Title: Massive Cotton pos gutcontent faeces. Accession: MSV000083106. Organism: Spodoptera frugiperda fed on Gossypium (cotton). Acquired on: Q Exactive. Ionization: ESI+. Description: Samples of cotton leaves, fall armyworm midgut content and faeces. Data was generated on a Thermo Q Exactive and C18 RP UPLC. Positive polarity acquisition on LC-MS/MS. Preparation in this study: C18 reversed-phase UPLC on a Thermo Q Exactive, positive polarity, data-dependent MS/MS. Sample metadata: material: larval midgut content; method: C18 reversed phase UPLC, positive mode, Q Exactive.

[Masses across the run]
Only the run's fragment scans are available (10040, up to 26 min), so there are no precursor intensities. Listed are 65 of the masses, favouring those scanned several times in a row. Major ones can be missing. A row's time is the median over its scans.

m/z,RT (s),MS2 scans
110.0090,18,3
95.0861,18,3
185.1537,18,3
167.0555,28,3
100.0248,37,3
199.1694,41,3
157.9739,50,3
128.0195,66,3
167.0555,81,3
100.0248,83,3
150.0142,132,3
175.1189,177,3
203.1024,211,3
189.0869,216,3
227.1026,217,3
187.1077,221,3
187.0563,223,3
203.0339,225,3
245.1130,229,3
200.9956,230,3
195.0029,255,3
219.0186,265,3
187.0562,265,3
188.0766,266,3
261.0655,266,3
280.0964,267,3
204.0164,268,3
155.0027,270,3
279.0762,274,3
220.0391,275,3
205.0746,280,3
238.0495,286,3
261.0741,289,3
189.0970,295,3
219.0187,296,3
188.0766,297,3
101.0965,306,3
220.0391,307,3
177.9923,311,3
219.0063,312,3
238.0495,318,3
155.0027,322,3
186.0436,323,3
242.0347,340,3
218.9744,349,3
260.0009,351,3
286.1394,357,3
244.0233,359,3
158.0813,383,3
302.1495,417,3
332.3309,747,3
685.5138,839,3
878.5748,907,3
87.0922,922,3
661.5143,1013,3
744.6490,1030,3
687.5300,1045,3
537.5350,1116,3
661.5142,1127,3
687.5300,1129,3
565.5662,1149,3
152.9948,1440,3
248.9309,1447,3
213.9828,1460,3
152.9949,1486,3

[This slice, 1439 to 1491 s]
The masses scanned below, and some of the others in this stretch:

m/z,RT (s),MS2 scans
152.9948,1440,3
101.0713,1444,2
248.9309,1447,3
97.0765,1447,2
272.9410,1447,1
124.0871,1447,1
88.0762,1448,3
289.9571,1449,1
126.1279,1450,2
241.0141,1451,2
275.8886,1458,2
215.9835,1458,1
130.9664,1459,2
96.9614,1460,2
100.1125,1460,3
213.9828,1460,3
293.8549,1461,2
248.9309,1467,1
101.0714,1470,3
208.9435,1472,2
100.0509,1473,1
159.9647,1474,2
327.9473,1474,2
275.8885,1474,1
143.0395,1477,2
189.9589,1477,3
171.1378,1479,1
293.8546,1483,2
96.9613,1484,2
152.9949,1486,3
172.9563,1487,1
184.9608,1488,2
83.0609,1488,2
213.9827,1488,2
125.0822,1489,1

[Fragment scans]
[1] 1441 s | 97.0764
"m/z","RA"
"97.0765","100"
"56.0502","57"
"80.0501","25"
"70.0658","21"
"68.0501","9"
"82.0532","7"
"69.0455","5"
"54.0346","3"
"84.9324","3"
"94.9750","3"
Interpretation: Composition C5H9N2+; not identified further. Estimated probability 1.00.
Fragment ions: 54.0346 C3H4N+ (C2H5N lost); 56.0502 C3H6N+ (C2H3N lost); 68.0501 C4H6N+ (CH3N lost); 69.0455 C3H5N2+ (C2H4 lost); 70.0658 C4H8N+ (HCN lost); 80.0501 C5H6N+ (NH3 lost); 97.0765 precursor

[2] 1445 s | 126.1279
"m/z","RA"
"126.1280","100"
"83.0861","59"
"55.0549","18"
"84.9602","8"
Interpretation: Composition C8H16N+; not identified further. Estimated probability 1.00. Likely class: Organonitrogen compounds.
Fragment ions: 55.0549 C4H7+ (C4H9N lost); 83.0861 C6H11+ (C2H5N lost); 126.1280 precursor

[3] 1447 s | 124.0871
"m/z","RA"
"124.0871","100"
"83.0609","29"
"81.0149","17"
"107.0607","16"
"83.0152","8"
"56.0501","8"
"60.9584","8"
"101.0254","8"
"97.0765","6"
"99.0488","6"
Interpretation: Composition C6H10N3+; not identified further. Estimated probability 0.94.
Fragment ions: 56.0501 C3H6N+ (C3H4N2 lost); 83.0609 C4H7N2+ (C2H3N lost); 97.0765 C5H9N2+ (HCN lost); 107.0607 C6H7N2+ (NH3 lost); 124.0871 precursor

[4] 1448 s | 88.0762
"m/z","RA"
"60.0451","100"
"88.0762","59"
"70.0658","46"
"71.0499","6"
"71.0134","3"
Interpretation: Likely formula C4H9NO ([M+H]+, ion C4H10NO+). Estimated probability 0.91.
Chance of each structure for C4H9NO [M+H]+: N-ethylacetamide, CCNC(C)=O, p=26%; 3-methylazetidin-2-ol, CC1CNC1O, p=6%; 1-methylazetidin-2-ol, CN1CCC1O, p=6%; 2-methylazetidin-2-ol, CC1(O)CCN1, p=4%; other, p=58%
Fragment ions: 60.0451 C2H6NO+ (C2H4 lost); 70.0658 C4H8N+ (H2O lost); 71.0499 C4H7O+ (NH3 lost); 88.0762 precursor

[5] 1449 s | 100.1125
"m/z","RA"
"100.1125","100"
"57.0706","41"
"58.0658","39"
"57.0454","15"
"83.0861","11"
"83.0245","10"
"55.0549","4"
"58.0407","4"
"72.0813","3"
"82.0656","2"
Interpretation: Likely formula C6H13N ([M+H]+, ion C6H14N+). Estimated probability 0.91.
Fragment ions: 55.0549 C4H7+ (C2H7N lost); 57.0706 C4H9+ (C2H5N lost); 58.0658 C3H8N+ (C3H6 lost); 72.0813 C4H10N+ (C2H4 lost); 83.0861 C6H11+ (NH3 lost); 100.1125 precursor

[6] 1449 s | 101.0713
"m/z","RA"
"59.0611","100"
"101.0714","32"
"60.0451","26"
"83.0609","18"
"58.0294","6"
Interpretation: Composition C4H9N2O+; not identified further. Estimated probability 0.95.
Fragment ions: 58.0294 C2H4NO+ (C2H5N lost); 59.0611 C2H7N2+ (C2H2O lost); 60.0451 C2H6NO+ (C2H3N lost); 83.0609 C4H7N2+ (H2O lost); 101.0714 precursor

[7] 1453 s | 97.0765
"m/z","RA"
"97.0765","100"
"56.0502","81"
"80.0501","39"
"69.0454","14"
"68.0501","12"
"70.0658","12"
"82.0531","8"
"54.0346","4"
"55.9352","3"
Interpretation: Composition C5H9N2+; not identified further. Estimated probability 1.00.
Fragment ions: 54.0346 C3H4N+ (C2H5N lost); 56.0502 C3H6N+ (C2H3N lost); 68.0501 C4H6N+ (CH3N lost); 69.0454 C3H5N2+ (C2H4 lost); 70.0658 C4H8N+ (HCN lost); 80.0501 C5H6N+ (NH3 lost); 97.0765 precursor

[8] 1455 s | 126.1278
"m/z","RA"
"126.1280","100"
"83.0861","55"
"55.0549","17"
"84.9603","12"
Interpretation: Composition C8H16N+; not identified further. Estimated probability 1.00. Likely class: Organonitrogen compounds.
Fragment ions: 55.0549 C4H7+ (C4H9N lost); 83.0861 C6H11+ (C2H5N lost); 126.1280 precursor

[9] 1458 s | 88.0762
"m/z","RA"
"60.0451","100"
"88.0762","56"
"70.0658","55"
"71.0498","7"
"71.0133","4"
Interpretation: Likely formula C4H9NO ([M+H]+, ion C4H10NO+). Estimated probability 0.91.
Chance of each structure for C4H9NO [M+H]+: N-ethylacetamide, CCNC(C)=O, p=26%; 3-methylazetidin-2-ol, CC1CNC1O, p=6%; 1-methylazetidin-2-ol, CN1CCC1O, p=6%; 2-methylazetidin-2-ol, CC1(O)CCN1, p=4%; other, p=58%
Fragment ions: 60.0451 C2H6NO+ (C2H4 lost); 70.0658 C4H8N+ (H2O lost); 71.0498 C4H7O+ (NH3 lost); 88.0762 precursor

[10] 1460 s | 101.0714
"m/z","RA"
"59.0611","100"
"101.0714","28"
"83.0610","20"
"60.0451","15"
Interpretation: Composition C4H9N2O+; not identified further. Estimated probability 0.95.
Fragment ions: 59.0611 C2H7N2+ (C2H2O lost); 60.0451 C2H6NO+ (C2H3N lost); 83.0610 C4H7N2+ (H2O lost); 101.0714 precursor

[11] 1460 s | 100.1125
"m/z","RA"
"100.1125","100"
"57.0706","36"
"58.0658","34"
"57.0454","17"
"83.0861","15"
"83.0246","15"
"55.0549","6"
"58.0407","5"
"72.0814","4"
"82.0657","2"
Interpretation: Likely formula C6H13N ([M+H]+, ion C6H14N+). Estimated probability 0.91.
Fragment ions: 55.0549 C4H7+ (C2H7N lost); 57.0706 C4H9+ (C2H5N lost); 58.0658 C3H8N+ (C3H6 lost); 72.0814 C4H10N+ (C2H4 lost); 83.0861 C6H11+ (NH3 lost); 100.1125 precursor

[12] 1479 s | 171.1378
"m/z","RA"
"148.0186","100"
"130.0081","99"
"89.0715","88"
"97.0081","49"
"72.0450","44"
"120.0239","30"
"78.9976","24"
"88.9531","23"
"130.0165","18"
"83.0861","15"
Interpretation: Likely formula C10H18O2 ([M+H]+, ion C10H19O2+). Much of the strong signal is not assigned to this ion.

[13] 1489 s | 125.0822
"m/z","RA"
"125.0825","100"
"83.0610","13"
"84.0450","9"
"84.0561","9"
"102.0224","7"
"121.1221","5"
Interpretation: Composition C5H9N4+; not identified further. Estimated probability 0.98.
Fragment ions: 83.0610 C4H7N2+ (CH2N2 lost); 84.0561 C3H6N3+ (C2H3N lost); 125.0825 precursor

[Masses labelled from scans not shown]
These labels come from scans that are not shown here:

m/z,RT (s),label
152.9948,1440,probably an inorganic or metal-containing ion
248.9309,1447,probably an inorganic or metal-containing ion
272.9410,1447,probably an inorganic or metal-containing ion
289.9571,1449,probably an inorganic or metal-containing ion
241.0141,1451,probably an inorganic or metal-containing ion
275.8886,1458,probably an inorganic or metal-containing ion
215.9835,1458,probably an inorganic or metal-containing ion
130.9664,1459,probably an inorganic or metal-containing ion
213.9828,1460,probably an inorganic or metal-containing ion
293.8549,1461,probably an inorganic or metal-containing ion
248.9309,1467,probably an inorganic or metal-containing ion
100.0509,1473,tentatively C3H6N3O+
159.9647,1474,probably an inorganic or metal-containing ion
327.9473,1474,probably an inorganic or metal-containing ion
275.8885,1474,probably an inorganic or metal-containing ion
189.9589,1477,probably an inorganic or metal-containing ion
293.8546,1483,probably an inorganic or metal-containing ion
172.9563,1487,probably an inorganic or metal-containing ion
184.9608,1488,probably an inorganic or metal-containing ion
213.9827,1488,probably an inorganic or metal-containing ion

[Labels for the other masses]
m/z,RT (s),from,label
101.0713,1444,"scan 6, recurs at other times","C4H9N2O+ (perhaps background, or a peak's tail)"
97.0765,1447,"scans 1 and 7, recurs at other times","C5H9N2+ (perhaps background, or a peak's tail)"
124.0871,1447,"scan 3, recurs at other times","C6H10N3+ (perhaps background, or a peak's tail)"
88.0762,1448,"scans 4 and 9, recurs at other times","probably C4H9NO [M+H]+ (perhaps background, or a peak's tail)"
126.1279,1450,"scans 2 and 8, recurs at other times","C8H16N+ (perhaps background, or a peak's tail)"
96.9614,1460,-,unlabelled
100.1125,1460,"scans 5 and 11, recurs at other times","probably C6H13N [M+H]+ (perhaps background, or a peak's tail)"
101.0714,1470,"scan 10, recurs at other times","C4H9N2O+ (perhaps background, or a peak's tail)"
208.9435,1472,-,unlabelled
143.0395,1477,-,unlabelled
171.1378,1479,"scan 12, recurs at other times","probably C10H18O2 [M+H]+ (the spectrum may be mixed) (perhaps background, or a peak's tail)"
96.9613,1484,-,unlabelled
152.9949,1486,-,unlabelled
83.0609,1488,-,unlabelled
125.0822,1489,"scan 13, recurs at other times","C5H9N4+ (perhaps background, or a peak's tail)"